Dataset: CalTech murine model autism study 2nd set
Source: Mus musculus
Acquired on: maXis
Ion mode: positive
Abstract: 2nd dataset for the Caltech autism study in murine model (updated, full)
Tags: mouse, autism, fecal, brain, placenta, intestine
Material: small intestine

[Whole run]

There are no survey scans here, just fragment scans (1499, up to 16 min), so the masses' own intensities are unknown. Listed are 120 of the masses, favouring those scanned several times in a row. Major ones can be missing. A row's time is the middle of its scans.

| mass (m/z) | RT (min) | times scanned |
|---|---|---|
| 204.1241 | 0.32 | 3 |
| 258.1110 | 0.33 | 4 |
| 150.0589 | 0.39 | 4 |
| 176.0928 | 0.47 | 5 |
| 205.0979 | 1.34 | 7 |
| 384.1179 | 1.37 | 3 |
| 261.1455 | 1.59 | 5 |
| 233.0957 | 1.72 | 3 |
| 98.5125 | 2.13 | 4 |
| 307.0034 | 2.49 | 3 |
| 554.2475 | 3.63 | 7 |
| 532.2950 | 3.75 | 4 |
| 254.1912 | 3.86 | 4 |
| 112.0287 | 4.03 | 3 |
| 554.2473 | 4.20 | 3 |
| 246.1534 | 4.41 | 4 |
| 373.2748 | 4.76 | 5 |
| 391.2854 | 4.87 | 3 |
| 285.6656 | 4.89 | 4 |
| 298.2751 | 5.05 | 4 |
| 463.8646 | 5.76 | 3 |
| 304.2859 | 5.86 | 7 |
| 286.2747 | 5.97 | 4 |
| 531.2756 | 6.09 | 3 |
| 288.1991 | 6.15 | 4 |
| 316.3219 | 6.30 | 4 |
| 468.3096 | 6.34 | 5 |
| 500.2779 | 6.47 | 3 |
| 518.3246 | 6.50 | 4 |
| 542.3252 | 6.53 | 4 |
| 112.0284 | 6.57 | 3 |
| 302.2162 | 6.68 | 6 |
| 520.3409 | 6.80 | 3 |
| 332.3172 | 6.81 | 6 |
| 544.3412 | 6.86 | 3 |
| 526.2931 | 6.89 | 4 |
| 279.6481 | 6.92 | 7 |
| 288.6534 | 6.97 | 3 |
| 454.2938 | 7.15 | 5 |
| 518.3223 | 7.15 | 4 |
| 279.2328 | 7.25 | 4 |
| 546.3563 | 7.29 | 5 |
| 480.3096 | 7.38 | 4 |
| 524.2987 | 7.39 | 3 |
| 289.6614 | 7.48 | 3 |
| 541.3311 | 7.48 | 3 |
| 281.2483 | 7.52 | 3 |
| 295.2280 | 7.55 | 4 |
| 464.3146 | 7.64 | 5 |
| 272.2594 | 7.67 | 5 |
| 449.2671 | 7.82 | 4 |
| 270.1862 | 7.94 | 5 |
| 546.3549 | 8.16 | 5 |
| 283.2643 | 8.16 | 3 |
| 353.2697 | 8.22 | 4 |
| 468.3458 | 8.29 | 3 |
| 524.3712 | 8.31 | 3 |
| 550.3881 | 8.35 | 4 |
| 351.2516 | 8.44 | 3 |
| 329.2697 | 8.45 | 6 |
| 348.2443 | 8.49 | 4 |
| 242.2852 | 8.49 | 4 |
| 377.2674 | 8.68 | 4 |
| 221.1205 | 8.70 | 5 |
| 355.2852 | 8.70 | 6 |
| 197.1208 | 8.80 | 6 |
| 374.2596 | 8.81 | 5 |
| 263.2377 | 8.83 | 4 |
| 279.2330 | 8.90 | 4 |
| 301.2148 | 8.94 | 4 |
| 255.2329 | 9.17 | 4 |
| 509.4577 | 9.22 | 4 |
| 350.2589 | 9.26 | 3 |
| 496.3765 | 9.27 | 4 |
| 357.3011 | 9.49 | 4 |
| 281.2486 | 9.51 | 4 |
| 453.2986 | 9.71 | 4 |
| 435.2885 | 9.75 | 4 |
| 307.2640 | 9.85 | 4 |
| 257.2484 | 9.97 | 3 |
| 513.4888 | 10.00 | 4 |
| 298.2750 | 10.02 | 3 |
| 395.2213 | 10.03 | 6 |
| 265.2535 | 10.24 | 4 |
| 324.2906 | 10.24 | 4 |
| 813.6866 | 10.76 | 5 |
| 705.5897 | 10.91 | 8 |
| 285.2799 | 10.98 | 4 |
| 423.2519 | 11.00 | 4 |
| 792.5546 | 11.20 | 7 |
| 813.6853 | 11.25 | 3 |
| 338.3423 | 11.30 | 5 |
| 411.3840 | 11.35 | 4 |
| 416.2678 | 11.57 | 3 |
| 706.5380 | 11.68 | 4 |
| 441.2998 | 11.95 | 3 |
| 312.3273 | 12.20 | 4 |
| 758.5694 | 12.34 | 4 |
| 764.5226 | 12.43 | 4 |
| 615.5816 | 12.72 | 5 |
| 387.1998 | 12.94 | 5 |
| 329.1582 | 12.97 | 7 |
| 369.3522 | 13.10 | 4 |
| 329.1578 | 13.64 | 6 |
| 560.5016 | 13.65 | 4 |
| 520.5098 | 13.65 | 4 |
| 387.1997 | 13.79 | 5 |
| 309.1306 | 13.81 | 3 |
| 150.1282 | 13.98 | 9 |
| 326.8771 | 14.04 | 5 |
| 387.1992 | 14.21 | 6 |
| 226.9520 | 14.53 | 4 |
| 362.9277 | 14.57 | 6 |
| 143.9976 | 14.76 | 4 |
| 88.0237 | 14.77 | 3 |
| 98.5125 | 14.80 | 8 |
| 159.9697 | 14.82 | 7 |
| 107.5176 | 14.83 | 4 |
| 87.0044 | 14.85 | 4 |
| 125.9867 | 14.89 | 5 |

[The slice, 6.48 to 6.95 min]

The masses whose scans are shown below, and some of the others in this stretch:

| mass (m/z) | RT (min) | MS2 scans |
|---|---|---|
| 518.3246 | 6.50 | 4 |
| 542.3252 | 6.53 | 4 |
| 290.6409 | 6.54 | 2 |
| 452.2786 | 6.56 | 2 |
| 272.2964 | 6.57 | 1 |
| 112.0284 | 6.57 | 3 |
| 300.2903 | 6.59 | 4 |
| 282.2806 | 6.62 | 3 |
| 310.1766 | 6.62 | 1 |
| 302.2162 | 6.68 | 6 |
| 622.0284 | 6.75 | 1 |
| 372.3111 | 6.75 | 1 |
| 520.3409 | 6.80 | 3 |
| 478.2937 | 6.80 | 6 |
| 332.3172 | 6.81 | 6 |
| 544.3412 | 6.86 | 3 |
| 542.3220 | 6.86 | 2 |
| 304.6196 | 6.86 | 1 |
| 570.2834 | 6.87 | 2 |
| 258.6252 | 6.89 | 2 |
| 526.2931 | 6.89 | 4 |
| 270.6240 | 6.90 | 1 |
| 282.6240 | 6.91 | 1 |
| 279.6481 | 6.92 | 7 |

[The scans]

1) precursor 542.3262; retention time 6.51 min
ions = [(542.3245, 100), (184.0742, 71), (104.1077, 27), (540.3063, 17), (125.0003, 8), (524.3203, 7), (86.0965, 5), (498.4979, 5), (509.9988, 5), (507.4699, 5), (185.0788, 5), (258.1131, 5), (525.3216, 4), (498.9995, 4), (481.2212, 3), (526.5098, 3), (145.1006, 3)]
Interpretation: Level 3: LPC 20:5 | C28H48NO7P | [M+H]+. The chain is known only by its carbons and double bonds.

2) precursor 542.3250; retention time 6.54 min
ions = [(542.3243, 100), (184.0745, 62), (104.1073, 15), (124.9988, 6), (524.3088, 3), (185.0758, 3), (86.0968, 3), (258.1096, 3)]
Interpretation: Fragments are those of a lysophosphatidylcholine. Mass fits LPC 20:5, C28H48NO7P, as [M+H]+. The chain is known only by its carbons and double bonds.

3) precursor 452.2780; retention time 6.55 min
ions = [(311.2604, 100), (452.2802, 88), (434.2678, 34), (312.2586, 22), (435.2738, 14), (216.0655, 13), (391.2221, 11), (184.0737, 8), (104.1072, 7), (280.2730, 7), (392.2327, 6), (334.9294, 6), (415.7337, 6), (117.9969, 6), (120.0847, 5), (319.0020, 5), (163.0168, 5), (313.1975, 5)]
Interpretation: Losses from the precursor: H2O to 434.2678. Tentative composition C21H43NO7P+.

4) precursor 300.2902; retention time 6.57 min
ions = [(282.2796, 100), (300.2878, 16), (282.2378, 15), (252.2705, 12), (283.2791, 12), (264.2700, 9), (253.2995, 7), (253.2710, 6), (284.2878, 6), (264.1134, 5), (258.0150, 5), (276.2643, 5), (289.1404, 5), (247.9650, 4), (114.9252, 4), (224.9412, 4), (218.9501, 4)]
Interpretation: The ion is C18H38NO2+. Confidence 1.00.

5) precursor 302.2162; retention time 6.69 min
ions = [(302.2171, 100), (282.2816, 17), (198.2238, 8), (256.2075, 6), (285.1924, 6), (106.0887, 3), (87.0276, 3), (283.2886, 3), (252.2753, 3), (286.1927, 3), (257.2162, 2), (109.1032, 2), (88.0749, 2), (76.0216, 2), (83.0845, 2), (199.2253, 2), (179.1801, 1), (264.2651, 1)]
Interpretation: Tentative composition C16H32NO2S+. This scan alone may not settle the call.

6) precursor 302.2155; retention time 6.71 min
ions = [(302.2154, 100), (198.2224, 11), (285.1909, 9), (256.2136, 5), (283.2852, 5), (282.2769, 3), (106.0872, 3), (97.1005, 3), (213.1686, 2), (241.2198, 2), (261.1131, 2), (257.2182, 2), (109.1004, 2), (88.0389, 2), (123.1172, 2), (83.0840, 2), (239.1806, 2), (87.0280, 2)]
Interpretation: Tentative composition C16H32NO2S+. This scan alone may not settle the call.

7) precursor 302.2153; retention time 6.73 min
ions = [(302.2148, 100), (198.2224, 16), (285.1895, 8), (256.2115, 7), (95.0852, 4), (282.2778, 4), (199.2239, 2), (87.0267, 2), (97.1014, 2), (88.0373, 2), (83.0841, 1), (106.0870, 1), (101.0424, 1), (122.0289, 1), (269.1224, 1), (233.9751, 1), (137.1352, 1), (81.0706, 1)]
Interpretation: Losses from the precursor: NH3 to 285.1895. Tentative composition C16H32NO2S+. This scan alone may not settle the call. Confidence 0.77.
Chance of each structure for C16H31NO2S [M+H]+:
- 2-dodecyl-1,3-thiazolidine-4-carboxylic acid, CCCCCCCCCCCCC1NC(C(=O)O)CS1 0.10
- something else 0.90

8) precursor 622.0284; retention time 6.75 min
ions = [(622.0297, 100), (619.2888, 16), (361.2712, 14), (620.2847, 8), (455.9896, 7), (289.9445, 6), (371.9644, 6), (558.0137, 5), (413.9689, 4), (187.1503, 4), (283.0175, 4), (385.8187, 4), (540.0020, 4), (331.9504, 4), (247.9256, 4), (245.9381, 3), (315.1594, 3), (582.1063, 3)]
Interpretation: Losses from the precursor: CH2O2 + H2O to 558.0137.

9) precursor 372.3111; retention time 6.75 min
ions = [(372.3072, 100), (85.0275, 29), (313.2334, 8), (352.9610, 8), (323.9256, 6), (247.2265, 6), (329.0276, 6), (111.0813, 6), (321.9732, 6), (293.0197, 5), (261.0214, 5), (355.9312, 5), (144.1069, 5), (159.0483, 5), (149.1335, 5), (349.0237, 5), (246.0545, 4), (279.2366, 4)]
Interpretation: Small ions: 149.1335 C11H17+, 111.0813 C7H11O+.

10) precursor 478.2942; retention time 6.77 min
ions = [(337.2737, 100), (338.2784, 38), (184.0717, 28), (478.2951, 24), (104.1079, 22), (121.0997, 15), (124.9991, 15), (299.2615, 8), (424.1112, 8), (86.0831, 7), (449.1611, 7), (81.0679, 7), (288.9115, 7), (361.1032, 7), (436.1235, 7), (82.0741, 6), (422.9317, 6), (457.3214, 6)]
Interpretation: The ion is C23H45NO7P+. Confidence 0.97. Likely class: Glycerophospholipids.

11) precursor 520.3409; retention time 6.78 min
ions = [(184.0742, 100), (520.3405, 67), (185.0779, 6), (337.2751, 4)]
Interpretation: Probably LPC 18:2, C26H50NO7P, as [M+H]+. Confidence 0.84.

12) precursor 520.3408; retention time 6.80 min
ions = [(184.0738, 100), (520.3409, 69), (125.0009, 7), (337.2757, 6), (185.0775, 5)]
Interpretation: Probably LPC 18:2, C26H50NO7P, as [M+H]+. Confidence 0.84.

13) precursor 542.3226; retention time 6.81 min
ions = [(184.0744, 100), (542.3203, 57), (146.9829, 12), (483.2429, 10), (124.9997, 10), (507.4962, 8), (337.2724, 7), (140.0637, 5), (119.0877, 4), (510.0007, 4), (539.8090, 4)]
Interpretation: Elutes with scan 11, and together they fit one molecule, C26H50NO7P, as [M+H]+ there and [M+Na]+ here. So this ion is probably C26H50NNaO7P+.

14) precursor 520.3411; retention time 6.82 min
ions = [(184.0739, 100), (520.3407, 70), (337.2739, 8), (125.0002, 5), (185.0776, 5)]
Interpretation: Probably LPC 18:2, C26H50NO7P, as [M+H]+. Confidence 0.84.

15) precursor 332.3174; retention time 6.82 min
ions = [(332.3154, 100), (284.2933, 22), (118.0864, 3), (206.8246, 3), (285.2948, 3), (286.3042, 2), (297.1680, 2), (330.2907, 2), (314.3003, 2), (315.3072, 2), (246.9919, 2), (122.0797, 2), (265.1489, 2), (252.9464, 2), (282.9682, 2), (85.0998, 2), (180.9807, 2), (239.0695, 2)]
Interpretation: Tentative composition C19H42NO3+. This scan alone may not settle the call.

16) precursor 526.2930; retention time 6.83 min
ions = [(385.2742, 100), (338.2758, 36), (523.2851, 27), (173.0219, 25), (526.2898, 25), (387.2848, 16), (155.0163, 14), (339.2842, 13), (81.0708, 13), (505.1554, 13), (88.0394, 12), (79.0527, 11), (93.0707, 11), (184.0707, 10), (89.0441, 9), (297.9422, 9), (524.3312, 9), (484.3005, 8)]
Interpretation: Losses from the precursor: C2H8NO4P to 385.2742. Tentative composition C27H45NO7P+. Confidence 0.61. Likely class: Glycerophospholipids.

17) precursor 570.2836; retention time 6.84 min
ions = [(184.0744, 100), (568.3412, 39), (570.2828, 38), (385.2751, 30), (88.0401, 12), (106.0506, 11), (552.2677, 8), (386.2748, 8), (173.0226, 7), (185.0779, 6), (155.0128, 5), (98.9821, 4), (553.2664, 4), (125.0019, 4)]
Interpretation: Likely formula C28H44NO9P ([M+H]+, ion C28H45NO9P+). Confidence 0.83. Likely class: Glycerophospholipids.

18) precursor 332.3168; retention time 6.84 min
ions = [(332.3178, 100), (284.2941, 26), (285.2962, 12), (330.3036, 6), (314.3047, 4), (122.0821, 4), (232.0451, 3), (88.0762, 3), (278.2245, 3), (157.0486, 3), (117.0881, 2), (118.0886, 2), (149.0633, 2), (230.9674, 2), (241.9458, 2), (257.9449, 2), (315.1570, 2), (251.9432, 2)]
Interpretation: The ion is C19H42NO3+. Confidence 0.91.

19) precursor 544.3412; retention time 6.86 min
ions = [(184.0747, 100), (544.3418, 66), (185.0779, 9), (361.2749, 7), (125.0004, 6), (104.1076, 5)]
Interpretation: Lipid: LPC 20:4 (C28H50NO7P, [M+H]+).

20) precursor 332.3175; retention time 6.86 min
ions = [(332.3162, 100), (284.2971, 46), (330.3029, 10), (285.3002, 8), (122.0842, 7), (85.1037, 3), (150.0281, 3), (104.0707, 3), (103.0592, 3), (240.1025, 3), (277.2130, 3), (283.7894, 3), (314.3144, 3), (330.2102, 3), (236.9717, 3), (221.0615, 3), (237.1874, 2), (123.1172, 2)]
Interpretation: The ion is C19H42NO3+. This scan alone may not settle the call.

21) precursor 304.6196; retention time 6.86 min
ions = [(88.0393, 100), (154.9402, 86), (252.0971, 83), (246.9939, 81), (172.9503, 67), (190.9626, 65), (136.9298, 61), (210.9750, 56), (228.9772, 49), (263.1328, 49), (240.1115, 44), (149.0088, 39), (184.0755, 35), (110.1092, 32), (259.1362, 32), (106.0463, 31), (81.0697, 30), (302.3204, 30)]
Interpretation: Small ions: 88.0393 C3H6NO2+, 81.0697 C6H9+.

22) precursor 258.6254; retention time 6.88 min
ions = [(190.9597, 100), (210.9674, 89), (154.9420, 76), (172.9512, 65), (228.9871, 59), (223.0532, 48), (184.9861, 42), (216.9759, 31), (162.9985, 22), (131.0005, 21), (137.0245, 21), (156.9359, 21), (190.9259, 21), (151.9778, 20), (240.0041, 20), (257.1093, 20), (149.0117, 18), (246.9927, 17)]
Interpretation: Likely inorganic or metal-containing ion. This scan alone may not settle the call. Confidence 0.74.

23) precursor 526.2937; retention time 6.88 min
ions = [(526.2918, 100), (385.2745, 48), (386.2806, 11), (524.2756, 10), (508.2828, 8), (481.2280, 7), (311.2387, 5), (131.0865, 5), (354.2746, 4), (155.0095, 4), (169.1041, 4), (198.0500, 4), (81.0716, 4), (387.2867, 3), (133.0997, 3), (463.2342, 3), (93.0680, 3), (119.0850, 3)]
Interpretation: Lipid: LPE 22:6 (C27H44NO7P, [M+H]+).

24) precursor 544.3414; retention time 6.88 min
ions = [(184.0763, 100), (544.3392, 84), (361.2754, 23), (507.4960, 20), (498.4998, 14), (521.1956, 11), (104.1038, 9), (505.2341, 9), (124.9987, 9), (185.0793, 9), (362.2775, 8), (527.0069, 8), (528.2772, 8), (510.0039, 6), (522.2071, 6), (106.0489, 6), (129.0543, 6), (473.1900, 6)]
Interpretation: Probably LPC 20:4, C28H50NO7P, as [M+H]+. Confidence 0.76.

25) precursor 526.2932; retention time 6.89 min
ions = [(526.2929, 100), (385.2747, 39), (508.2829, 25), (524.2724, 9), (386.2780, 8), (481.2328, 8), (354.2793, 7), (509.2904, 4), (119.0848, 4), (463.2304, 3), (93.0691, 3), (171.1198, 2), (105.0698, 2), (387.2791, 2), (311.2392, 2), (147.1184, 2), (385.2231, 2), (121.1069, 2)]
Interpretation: LPE 22:6, C27H44NO7P, [M+H]+; lysophosphatidylethanolamine by its class-specific fragments. The chain is known only by its carbons and double bonds.

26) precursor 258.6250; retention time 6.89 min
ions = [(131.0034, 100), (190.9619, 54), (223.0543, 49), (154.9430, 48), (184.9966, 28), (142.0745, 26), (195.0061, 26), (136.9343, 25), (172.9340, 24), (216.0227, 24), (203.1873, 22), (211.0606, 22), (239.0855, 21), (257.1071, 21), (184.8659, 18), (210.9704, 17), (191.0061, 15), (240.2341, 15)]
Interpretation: Likely inorganic or metal-containing ion. This scan alone may not settle the call. Confidence 0.78.

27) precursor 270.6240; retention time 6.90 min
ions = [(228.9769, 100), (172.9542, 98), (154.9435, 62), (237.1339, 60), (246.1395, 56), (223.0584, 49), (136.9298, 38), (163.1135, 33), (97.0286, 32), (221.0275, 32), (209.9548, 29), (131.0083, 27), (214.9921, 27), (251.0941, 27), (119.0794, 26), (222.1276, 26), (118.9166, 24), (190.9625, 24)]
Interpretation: Likely inorganic or metal-containing ion. This scan alone may not settle the call. Confidence 0.71.

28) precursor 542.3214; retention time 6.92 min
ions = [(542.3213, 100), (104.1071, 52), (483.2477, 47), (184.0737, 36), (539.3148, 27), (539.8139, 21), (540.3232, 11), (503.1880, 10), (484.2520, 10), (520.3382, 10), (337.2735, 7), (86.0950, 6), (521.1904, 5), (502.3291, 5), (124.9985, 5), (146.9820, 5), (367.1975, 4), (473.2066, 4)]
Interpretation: Comes out with scan 11, and the two masses fit one molecule, C26H50NO7P, as [M+H]+ there and [M+Na]+ here. Losses from the precursor: C3H9N to 483.2477. Tentatively the lipid LPC 18:2 (C26H50NO7P, [M+Na]+). Confidence 0.70.

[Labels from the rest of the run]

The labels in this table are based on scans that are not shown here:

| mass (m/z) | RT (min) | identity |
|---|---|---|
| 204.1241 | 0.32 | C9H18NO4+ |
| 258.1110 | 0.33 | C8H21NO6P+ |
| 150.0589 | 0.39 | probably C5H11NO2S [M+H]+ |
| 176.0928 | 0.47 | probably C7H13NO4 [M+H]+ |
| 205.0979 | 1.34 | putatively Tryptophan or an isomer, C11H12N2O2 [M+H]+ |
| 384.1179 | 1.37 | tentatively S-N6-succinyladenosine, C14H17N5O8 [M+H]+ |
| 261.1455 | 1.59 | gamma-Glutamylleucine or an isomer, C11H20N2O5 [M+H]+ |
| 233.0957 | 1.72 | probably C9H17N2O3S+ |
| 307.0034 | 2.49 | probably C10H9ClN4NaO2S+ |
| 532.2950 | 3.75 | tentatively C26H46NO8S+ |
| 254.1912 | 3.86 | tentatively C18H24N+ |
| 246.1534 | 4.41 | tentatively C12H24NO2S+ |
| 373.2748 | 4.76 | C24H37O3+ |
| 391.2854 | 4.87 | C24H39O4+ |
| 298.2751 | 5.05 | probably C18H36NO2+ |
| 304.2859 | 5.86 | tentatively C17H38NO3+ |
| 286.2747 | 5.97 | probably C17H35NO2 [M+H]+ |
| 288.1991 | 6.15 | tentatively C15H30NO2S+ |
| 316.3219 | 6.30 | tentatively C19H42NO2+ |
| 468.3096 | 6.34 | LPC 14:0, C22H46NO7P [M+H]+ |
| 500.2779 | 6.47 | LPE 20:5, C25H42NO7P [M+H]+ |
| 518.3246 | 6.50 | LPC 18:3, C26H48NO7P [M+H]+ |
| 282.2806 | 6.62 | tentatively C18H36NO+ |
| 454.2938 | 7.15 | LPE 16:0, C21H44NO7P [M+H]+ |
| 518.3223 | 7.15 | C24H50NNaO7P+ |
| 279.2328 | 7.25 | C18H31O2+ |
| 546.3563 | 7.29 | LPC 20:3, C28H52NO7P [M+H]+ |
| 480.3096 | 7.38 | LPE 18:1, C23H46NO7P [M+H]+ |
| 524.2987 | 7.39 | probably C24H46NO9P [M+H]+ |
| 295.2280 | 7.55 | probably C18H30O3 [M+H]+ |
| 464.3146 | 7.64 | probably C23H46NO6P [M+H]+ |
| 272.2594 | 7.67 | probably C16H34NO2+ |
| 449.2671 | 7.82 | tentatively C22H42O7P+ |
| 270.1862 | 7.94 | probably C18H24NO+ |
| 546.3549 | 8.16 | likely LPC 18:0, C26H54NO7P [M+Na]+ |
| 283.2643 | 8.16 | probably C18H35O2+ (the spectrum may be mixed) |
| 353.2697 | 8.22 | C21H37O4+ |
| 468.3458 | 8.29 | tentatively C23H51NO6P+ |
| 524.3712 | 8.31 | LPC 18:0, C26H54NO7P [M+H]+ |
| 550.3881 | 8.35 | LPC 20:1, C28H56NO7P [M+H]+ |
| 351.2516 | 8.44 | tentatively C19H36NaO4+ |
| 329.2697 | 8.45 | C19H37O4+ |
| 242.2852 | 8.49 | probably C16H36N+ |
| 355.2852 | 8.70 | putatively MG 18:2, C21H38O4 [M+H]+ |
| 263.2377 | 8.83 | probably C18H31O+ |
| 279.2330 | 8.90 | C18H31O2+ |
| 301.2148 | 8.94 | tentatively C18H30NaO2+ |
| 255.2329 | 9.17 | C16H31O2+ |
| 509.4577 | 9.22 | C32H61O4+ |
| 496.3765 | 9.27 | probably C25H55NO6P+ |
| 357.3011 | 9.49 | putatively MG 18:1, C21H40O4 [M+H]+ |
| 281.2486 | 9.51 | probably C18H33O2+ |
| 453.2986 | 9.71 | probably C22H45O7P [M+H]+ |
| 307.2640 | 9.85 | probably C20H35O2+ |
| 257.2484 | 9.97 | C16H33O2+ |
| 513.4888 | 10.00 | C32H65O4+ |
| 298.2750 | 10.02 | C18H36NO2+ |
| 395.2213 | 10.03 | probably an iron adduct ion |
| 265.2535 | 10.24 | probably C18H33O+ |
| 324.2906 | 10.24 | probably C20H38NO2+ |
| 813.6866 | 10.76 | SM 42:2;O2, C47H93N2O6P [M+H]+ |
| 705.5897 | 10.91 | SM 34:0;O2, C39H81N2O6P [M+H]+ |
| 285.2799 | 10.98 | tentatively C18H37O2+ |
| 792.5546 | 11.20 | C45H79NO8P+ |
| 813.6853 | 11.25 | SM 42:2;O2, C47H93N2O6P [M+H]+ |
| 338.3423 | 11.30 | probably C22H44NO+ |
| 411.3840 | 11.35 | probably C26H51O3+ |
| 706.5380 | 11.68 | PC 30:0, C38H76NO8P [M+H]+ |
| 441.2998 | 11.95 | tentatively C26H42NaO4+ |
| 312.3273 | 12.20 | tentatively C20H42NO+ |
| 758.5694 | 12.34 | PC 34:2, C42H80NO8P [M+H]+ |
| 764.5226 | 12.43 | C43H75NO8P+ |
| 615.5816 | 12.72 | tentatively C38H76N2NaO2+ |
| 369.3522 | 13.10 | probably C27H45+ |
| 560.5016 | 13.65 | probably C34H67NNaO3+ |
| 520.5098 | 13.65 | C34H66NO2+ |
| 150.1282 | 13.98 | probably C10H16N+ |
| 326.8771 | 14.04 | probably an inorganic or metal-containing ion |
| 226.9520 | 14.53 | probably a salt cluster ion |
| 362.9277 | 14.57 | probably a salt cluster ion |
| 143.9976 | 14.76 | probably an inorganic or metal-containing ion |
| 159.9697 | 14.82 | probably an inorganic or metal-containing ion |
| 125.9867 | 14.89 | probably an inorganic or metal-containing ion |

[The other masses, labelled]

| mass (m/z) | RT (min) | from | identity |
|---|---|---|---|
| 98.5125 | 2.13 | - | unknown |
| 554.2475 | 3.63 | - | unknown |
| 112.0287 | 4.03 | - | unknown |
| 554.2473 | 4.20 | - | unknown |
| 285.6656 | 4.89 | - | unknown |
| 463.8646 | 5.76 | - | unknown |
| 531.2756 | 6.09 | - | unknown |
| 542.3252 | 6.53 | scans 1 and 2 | LPC 20:5, C28H48NO7P [M+H]+ |
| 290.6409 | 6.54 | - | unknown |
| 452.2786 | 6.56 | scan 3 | tentatively C21H43NO7P+ |
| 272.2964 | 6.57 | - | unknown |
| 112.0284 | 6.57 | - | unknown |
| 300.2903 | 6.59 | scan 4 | C18H38NO2+ |
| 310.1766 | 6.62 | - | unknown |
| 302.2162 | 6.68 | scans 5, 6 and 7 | tentatively C16H32NO2S+ |
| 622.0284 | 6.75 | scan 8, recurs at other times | unknown (perhaps background, or a peak's tail) |
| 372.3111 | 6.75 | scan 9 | unknown |
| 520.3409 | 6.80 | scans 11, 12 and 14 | likely LPC 18:2, C26H50NO7P [M+H]+ |
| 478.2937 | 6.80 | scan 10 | C23H45NO7P+ |
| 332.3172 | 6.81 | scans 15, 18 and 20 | tentatively C19H42NO3+ |
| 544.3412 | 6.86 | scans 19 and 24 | LPC 20:4, C28H50NO7P [M+H]+ |
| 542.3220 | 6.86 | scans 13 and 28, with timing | probably [M+Na]+ of the molecule that gives 520.3409 (likely LPC 18:2) |
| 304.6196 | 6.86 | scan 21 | unknown |
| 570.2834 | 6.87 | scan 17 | probably C28H44NO9P [M+H]+ |
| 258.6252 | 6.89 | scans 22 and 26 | probably an inorganic or metal-containing ion |
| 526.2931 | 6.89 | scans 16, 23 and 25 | LPE 22:6, C27H44NO7P [M+H]+ |
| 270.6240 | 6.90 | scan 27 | probably an inorganic or metal-containing ion |
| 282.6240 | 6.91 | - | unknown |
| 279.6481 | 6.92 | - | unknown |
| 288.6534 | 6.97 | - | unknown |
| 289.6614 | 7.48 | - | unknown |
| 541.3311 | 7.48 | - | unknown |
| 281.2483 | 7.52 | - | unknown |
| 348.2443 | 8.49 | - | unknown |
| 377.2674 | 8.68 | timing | probably [M+Na]+ of the molecule that gives 355.2852 (putatively MG 18:2) |
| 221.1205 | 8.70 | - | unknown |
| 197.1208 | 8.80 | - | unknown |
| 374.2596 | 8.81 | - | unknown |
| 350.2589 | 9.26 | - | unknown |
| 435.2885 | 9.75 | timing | probably [M+H-H2O]+ of the molecule that gives 453.2986 (C22H45O7P) |
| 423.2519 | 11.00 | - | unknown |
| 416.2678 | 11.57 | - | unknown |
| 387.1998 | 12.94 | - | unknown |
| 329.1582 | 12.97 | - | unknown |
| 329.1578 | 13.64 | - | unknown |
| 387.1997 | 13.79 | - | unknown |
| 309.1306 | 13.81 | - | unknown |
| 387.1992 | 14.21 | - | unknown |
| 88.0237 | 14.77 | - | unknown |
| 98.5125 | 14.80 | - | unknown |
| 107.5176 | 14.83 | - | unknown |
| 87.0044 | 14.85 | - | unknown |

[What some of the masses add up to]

- At 6.80 min, 2 masses probably come from one molecule, likely LPC 18:2 (C26H50NO7P): 520.3409 [M+H]+ and 542.3220 [M+Na]+.
- At 8.70 min, 2 masses probably come from one molecule, putatively MG 18:2 (C21H38O4): 355.2852 [M+H]+ and 377.2674 [M+Na]+.
- At 9.71 min, 2 masses probably come from one molecule, C22H45O7P: 453.2986 [M+H]+ and 435.2885 [M+H-H2O]+.